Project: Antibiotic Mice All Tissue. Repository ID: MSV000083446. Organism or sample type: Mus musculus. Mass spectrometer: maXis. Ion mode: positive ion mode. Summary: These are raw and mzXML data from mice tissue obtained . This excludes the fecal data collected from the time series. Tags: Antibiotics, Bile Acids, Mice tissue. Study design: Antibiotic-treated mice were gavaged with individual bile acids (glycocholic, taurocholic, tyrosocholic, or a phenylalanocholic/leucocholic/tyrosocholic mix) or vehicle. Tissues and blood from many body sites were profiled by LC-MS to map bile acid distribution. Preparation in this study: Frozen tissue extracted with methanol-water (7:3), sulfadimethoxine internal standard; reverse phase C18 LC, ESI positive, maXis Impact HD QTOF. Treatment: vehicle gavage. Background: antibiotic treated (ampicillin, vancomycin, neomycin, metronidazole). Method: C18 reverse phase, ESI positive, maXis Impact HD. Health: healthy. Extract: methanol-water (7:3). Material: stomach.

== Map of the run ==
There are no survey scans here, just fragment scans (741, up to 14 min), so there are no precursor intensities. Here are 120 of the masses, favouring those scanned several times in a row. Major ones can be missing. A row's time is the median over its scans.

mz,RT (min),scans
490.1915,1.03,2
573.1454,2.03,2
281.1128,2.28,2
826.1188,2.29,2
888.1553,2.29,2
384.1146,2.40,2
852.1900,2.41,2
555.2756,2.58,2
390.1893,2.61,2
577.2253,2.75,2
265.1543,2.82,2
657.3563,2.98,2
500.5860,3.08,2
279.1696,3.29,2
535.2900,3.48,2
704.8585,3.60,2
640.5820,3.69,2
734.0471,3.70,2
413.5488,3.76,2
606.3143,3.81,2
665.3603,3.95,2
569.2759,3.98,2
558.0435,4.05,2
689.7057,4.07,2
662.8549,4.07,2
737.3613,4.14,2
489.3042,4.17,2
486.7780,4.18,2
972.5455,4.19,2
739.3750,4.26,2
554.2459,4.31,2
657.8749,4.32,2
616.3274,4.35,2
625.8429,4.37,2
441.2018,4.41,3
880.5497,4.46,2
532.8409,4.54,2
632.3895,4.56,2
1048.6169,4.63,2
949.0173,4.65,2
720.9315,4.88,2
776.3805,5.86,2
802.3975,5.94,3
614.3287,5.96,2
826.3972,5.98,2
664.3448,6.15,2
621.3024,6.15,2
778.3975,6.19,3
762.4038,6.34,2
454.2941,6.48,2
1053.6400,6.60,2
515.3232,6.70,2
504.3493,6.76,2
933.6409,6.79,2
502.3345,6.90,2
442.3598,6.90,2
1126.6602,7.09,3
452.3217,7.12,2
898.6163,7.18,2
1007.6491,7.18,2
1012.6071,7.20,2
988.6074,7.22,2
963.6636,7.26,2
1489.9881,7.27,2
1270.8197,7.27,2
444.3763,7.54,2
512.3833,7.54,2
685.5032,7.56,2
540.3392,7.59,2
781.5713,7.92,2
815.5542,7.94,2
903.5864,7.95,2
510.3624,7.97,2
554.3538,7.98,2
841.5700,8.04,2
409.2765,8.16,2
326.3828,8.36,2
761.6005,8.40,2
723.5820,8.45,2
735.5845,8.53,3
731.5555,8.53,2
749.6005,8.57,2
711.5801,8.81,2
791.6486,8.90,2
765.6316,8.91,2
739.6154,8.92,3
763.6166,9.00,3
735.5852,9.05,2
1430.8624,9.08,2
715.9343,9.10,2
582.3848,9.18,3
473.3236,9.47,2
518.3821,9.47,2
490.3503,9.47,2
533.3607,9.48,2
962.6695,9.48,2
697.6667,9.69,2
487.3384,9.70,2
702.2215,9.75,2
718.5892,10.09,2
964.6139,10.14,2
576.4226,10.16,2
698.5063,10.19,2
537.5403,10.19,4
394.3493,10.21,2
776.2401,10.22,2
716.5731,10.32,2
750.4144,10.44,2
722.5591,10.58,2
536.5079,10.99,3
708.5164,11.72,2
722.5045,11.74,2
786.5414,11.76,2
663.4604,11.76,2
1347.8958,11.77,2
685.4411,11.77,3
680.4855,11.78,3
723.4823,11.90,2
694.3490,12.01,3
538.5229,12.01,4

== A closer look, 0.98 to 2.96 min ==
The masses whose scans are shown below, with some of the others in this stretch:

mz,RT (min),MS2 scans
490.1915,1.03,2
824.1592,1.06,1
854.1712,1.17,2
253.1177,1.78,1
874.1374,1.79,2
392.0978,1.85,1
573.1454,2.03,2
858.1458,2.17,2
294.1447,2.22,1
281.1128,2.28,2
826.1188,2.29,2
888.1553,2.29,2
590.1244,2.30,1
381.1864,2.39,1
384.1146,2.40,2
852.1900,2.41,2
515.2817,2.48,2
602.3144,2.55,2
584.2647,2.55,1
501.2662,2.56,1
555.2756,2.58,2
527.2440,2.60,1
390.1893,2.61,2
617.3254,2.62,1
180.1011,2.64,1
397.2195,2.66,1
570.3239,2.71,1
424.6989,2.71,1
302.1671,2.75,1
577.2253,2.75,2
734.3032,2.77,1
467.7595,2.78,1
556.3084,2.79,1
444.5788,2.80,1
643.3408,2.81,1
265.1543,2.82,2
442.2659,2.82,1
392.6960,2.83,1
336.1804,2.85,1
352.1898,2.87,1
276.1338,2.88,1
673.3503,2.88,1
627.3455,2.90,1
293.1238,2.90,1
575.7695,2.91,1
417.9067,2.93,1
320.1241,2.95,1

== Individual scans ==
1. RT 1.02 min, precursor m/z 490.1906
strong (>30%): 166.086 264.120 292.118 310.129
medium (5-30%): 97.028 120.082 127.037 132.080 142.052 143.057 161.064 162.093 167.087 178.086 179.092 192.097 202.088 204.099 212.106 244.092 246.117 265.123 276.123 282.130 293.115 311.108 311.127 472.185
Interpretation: C21H32NO12+; most likely C21H31NO12 as [M+H]+. No structure assigned. Likely class: Carboxylic acids and derivatives.
Chance of each structure for C21H31NO12 [M+H]+:
- O=C(O)C(Cc1ccccc1)NCC1(O)OCC(O)C(OC2OC(CO)C(O)C(O)C2O)C1O 0.24
- O=C(O)C(Cc1ccccc1)NCC1(O)OC(CO)C(OC2OC(CO)C(O)C(O)C2O)C1O (in silico) 0.06
- something else 0.70
Assigned peaks:
- 97.028: C5H5O2+
- 120.082: C8H10N+
- 132.080: C9H10N+
- 162.093: C10H12NO+
- 166.086: C9H12NO2+
- 178.086: C10H12NO2+
- 179.092: C7H15O5+
- 202.088: C12H12NO2+
- 212.106: C14H14NO+
- 276.123: C15H18NO4+
- 292.118: C15H18NO5+ (C6H14O7 lost)
- 293.115: C19H17O3+
- 310.129: C15H20NO6+ (C6H12O6 lost)
- 311.127: C19H19O4+
- 472.185: C21H30NO11+ (H2O lost)

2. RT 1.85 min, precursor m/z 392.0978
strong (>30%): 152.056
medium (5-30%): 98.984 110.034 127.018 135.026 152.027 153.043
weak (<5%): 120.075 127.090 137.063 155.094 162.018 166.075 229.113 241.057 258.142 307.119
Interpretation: C12H19N5O8P+; most likely C12H18N5O8P as [M+H]+. No structure assigned.
Chance of each structure for C12H18N5O8P [M+H]+:
- CCOP(=O)(O)OCC1OC(n2cnc3c(=O)[nH]c(N)nc32)C(O)C1O (in silico) 0.05
- CCOP(=O)(O)OC1C(CO)OC(n2cnc3c(=O)[nH]c(N)nc32)C1O 0.04
- CCC1(n2cnc3c(=O)[nH]c(N)nc32)OC(CO)C(OP(=O)(O)O)C1O 0.03
- something else 0.88
Assigned peaks:
- 110.034: C4H4N3O+
- 153.043: C3H10N2O3P+

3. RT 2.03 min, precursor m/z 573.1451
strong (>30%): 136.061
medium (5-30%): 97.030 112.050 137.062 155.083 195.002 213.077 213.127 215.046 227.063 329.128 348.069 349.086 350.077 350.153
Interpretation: C19H25N8O11P, [M+H]+: Nc1ccn(C2OC(CO)C(OP(=O)(O)OCC3OC(n4cnc5c(N)ncnc54)C(O)C3O)C2O)c(=O)n1 or an isomer (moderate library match). Class: Nucleosides, nucleotides, and analogues / Purine nucleotides.
Assigned peaks:
- 97.030: C5H5O2+
- 112.050: C4H6N3O+

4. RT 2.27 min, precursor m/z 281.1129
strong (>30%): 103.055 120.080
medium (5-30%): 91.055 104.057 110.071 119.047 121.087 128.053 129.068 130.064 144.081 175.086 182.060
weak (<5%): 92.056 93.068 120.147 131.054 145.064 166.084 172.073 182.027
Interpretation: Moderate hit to Asp-Phe, NC(CC(=O)O)C(O)=NC(Cc1ccccc1)C(=O)O; C13H16N2O5 as [M+H]+. The formula is firmer than the structure. Compound class: Organic acids and derivatives > Carboxylic acids and derivatives.
Assigned peaks:
- 91.055: C7H7+ (C6H10N2O5 lost)
- 93.068: C2H9N2O2+ (C11H8O3 lost)
- 103.055: C8H7+ (C5H10N2O5 lost)
- 120.080: C8H10N+ (C5H7NO5 lost)
- 129.068: C5H9N2O2+ (C8H8O3 lost)
- 130.064: C9H8N+ (C4H9NO5 lost)
- 144.081: C10H10N+ (C3H7NO5 lost)
- 182.060: C12H8NO+

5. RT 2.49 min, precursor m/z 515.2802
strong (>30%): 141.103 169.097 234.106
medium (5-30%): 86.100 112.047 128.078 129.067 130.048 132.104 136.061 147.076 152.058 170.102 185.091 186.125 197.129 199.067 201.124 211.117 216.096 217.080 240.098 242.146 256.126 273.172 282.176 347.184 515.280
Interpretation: C22H39N6O8+; most likely C22H38N6O8 as [M+H]+. No structure assigned. Likely class: Polypeptides.
Assigned peaks:
- 129.067: C5H9N2O2+
- 141.103: C7H13N2O+
- 147.076: C5H11N2O3+
- 152.058: C5H6N5O+
- 169.097: C8H13N2O2+
- 185.091: C8H13N2O3+
- 197.129: C10H17N2O2+
- 201.124: C9H17N2O3+
- 240.098: C10H14N3O4+
- 242.146: C6H20N5O5+
- 256.126: C6H18N5O6+
- 282.176: C9H24N5O5+
- 515.280: C22H39N6O8+ precursor

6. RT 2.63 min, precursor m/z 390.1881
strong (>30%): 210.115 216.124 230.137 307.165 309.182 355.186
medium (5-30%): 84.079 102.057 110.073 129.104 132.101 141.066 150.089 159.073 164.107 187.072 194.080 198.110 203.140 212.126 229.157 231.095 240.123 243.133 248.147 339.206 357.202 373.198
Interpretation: C16H28N3O8+; most likely C16H27N3O8 as [M+H]+. No structure assigned. A better scan would help confirm this.
Assigned peaks:
- 84.079: C5H10N+
- 132.101: C6H14NO2+
- 141.066: C6H9N2O2+
- 164.107: C10H14NO+
- 187.072: C7H11N2O4+
- 194.080: C10H12NO3+ (C6H16N2O5 lost)
- 203.140: C9H19N2O3+ (C7H9NO5 lost)
- 216.124: C10H18NO4+ (C6H10N2O4 lost)
- 230.137: C11H20NO4+ (C5H8N2O4 lost)
- 240.123: C12H18NO4+ (C4H10N2O4 lost)
- 243.133: C11H19N2O4+ (C5H9NO4 lost)
- 248.147: C11H22NO5+ (C5H6N2O3 lost)

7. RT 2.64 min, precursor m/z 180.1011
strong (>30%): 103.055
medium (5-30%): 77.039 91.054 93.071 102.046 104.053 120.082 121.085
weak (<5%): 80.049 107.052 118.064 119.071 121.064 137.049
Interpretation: C10H14NO2+; most likely C10H13NO2 as [M+H]+. No structure assigned.
Chance of each structure for C10H13NO2 [M+H]+:
- Methyl l-phenylalaninate, COC(=O)C(N)Cc1ccccc1 0.22
- N-(2-hydroxy-2-phenylethyl)acetamide, CC(=O)NCC(O)c1ccccc1 0.03
- something else 0.75
Assigned peaks:
- 77.039: C6H5+ (C4H9NO2 lost)
- 91.054: C7H7+ (C3H7NO2 lost)
- 93.071: C7H9+ (C3H5NO2 lost)
- 103.055: C8H7+ (C2H7NO2 lost)
- 120.082: C8H10N+ (C2H4O2 lost)

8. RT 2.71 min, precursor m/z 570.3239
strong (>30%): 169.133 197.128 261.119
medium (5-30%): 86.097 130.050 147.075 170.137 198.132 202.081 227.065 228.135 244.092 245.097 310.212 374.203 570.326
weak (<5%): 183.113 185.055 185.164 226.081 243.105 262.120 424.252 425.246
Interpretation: C25H44N7O8+; most likely C25H43N7O8 as [M+H]+. No structure assigned. Likely class: Polypeptides.
Assigned peaks:
- 86.097: C5H12N+
- 130.050: C5H8NO3+
- 169.133: C9H17N2O+
- 183.113: C9H15N2O2+
- 185.164: C10H21N2O+
- 197.128: C10H17N2O2+
- 202.081: C7H12N3O4+
- 226.081: C9H12N3O4+
- 228.135: C10H18N3O3+
- 261.119: C9H17N4O5+
- 570.326: C25H44N7O8+ precursor

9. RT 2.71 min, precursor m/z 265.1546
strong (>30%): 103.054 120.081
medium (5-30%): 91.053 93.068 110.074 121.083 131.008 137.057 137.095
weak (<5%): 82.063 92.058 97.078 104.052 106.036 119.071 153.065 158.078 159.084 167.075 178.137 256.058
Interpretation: Tentatively Phenylalanylvaline, CC(C)C(NC(=O)C(N)Cc1ccccc1)C(=O)O or a related isomer (C14H20N2O3, [M+H]+). Likely class: Carboxylic acids and derivatives.
Assigned peaks:
- 82.063: C5H8N+ (C9H13NO3 lost)
- 91.053: C7H7+ (C7H14N2O3 lost)
- 103.054: C8H7+ (C6H14N2O3 lost)
- 120.081: C8H10N+ (C6H11NO3 lost)
- 137.095: C9H13O+ (C5H8N2O2 lost)
- 153.065: C7H9N2O2+ (C7H12O lost)

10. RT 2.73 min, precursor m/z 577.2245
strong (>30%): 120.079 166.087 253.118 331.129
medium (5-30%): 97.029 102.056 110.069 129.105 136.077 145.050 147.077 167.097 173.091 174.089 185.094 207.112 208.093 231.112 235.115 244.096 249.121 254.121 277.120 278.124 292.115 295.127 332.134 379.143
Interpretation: Precursor loses C12H20O10 to 253.118. By mass alone: 102.056 C4H8NO2+.

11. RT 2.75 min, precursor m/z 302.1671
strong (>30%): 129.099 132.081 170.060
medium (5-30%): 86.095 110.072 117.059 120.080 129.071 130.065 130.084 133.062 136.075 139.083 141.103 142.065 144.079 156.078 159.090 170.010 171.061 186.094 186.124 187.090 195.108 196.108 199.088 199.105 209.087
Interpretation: By mass alone: 142.065 C10H8N+, 86.095 C5H12N+.

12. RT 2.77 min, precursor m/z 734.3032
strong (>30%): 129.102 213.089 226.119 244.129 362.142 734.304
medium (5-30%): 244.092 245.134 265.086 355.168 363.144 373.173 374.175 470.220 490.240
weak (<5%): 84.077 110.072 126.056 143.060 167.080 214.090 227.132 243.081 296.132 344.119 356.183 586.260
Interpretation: C29H48N7O13S+; most likely C29H47N7O13S as [M+H]+. No structure assigned.
Assigned peaks:
- 129.102: C6H13N2O+
- 734.304: C29H48N7O13S+ precursor

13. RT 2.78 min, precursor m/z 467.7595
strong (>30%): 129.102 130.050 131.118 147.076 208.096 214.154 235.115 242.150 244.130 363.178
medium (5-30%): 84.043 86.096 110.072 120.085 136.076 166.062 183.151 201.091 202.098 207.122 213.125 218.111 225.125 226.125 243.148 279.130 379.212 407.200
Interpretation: By mass alone: 86.096 C5H12N+.

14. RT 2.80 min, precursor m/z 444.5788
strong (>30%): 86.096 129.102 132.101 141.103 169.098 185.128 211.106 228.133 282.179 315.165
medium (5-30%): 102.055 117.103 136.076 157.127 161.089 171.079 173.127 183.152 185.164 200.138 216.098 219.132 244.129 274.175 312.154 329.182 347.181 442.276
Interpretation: By mass alone: 117.103 C5H13N2O+, 102.055 C4H8NO2+, 86.096 C5H12N+.

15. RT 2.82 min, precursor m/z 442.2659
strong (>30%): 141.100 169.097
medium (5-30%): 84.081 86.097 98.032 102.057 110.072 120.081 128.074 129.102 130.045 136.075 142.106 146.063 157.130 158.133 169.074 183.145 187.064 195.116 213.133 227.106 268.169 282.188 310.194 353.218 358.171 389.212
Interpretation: Tentative composition C20H36N5O6+. This ion alone may not settle the call.
Assigned peaks:
- 84.081: C5H10N+
- 86.097: C5H12N+
- 110.072: C5H8N3+
- 120.081: C8H10N+
- 129.102: C6H13N2O+
- 136.075: C8H10NO+
- 169.097: C8H13N2O2+
- 195.116: C15H15+
- 213.133: C9H17N4O2+
- 227.106: C15H15O2+
- 268.169: C18H22NO+
- 282.188: C12H28NO6+ (C8H8N4 lost)
- 353.218: C17H29N4O4+ (C3H7NO2 lost)
- 358.171: C14H24N5O6+ (C6H12 lost)

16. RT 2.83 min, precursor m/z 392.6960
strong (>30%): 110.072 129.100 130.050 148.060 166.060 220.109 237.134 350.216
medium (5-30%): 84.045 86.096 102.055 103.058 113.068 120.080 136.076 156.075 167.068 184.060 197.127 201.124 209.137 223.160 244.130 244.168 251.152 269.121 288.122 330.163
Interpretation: By mass alone: 102.055 C4H8NO2+, 86.096 C5H12N+, 84.045 C4H6NO+.

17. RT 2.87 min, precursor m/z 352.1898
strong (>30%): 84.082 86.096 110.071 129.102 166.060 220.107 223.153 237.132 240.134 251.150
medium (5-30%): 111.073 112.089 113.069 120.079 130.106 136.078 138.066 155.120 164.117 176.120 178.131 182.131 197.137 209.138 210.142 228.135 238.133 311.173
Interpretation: Tentative composition C17H26N3O5+. The call may need more than this one scan.
Assigned peaks:
- 84.082: C5H10N+
- 86.096: C5H12N+
- 110.071: C5H8N3+
- 129.102: C6H13N2O+
- 138.066: C6H8N3O+
- 164.117: C9H14N3+ (C8H12O5 lost)
- 166.060: C7H8N3O2+ (C10H18O3 lost)
- 209.138: C9H21O5+ (C8H5N3 lost)
- 220.107: C11H14N3O2+ (C6H12O3 lost)
- 228.135: C10H18N3O3+ (C7H8O2 lost)
- 240.134: C11H18N3O3+ (C6H8O2 lost)

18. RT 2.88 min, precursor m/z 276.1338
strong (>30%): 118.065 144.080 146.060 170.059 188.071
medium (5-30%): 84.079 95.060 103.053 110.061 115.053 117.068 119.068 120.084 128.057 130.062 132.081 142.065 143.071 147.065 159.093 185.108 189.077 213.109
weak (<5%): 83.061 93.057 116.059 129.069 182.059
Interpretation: Tentatively Alanyl-tryptophan, CC(N)C(=O)NC(Cc1c[nH]c2ccccc12)C(=O)O or a related isomer (C14H17N3O3, [M+H]+). Likely class: Carboxylic acids and derivatives.
Assigned peaks:
- 83.061: C4H7N2+ (C10H11NO3 lost)
- 95.060: C5H7N2+ (C9H11NO3 lost)
- 103.053: C8H7+ (C6H11N3O3 lost)
- 110.061: C6H8NO+ (C8H10N2O2 lost)
- 115.053: C9H7+ (C5H11N3O3 lost)
- 117.068: C4H9N2O2+ (C10H9NO lost)
- 118.065: C8H8N+ (C6H10N2O3 lost)
- 129.069: C10H9+ (C4H9N3O3 lost)
- 130.062: C4H8N3O2+ (C10H10O lost)
- 132.081: C9H10N+ (C5H8N2O3 lost)
- 142.065: C10H8N+ (C4H10N2O3 lost)
- 143.071: C7H11O3+ (C7H7N3 lost)
- 144.080: C10H10N+ (C4H8N2O3 lost)
- 146.060: C9H8NO+ (C5H10N2O2 lost)
- 159.093: C10H11N2+ (C4H7NO3 lost)
- 170.059: C11H8NO+ (C3H10N2O2 lost)
- 182.059: C12H8NO+
- 185.108: C12H13N2+ (C2H5NO3 lost)
- 188.071: C11H10NO2+ (C3H8N2O lost)

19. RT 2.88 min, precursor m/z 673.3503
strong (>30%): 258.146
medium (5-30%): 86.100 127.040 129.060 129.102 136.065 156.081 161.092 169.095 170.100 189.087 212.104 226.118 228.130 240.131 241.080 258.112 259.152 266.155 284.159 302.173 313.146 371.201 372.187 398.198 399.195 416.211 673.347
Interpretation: C28H49N8O11+; most likely C28H48N8O11 as [M+H]+. No structure assigned. A better scan would help confirm this.
Assigned peaks:
- 127.040: C6H7O3+
- 129.102: C6H13N2O+
- 156.081: C11H10N+
- 161.092: C6H13N2O3+
- 212.104: C9H14N3O3+
- 226.118: C10H16N3O3+
- 228.130: C5H18N5O5+
- 240.131: C6H18N5O5+
- 673.347: C28H49N8O11+ precursor

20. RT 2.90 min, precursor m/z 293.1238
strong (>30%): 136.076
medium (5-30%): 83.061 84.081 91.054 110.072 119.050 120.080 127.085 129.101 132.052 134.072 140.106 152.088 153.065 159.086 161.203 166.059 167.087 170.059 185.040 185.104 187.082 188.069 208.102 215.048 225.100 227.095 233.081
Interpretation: By mass alone: 84.081 C5H10N+, 83.061 C4H7N2+. Formula candidates: C13H17N4O4+, score 0.30.

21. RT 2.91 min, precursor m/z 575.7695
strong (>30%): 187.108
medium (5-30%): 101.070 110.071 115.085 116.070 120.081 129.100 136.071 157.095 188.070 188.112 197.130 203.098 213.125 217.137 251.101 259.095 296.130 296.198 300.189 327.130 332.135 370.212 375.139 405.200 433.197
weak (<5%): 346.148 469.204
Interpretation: By mass alone: 120.081 C8H10N+, 116.070 C5H10NO2+, 115.085 C5H11N2O+, 101.070 C4H9N2O+.

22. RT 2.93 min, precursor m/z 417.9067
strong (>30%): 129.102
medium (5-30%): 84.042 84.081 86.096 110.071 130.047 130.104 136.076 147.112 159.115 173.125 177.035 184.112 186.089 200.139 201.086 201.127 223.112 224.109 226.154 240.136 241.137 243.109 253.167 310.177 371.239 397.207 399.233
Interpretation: By mass alone: 86.096 C5H12N+, 84.081 C5H10N+.

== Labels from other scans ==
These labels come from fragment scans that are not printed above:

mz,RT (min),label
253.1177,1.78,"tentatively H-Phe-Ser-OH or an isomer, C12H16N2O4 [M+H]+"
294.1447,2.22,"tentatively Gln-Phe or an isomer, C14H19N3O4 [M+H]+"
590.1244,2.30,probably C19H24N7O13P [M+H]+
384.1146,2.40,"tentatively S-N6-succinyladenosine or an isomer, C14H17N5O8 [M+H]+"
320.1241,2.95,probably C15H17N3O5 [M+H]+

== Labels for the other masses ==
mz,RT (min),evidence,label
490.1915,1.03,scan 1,probably C21H31NO12 [M+H]+
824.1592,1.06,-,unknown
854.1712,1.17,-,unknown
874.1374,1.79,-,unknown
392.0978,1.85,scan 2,probably C12H18N5O8P [M+H]+
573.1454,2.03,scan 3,"tentatively Nc1ccn(C2OC(CO)C(OP(=O)(O)OCC3OC(n4cnc5c(N)ncnc54)C(O)C3O)C2O)c(=O)n1 or an isomer, C19H25N8O11P [M+H]+"
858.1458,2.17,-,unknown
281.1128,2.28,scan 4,"tentatively Asp-Phe or an isomer, C13H16N2O5 [M+H]+"
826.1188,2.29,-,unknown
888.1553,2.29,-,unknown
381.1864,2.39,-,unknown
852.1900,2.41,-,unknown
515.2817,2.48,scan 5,probably C22H38N6O8 [M+H]+
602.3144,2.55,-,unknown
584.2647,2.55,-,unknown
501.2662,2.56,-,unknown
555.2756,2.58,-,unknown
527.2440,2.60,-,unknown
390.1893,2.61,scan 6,probably C16H27N3O8 [M+H]+
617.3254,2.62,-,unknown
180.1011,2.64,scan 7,probably C10H13NO2 [M+H]+
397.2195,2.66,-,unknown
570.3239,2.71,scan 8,probably C25H43N7O8 [M+H]+
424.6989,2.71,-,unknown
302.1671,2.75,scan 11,unknown
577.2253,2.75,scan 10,unknown
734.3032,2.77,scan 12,probably C29H47N7O13S [M+H]+
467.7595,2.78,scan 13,unknown
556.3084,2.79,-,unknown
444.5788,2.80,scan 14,unknown
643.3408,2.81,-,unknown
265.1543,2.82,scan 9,"tentatively Phenylalanylvaline or an isomer, C14H20N2O3 [M+H]+"
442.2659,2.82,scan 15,tentatively C20H36N5O6+
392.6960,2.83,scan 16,unknown
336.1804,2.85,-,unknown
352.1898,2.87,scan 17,tentatively C17H26N3O5+
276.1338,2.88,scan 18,"tentatively Alanyl-tryptophan or an isomer, C14H17N3O3 [M+H]+"
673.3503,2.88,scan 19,probably C28H48N8O11 [M+H]+
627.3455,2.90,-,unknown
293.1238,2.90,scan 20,unknown
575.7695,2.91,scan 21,unknown
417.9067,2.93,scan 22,unknown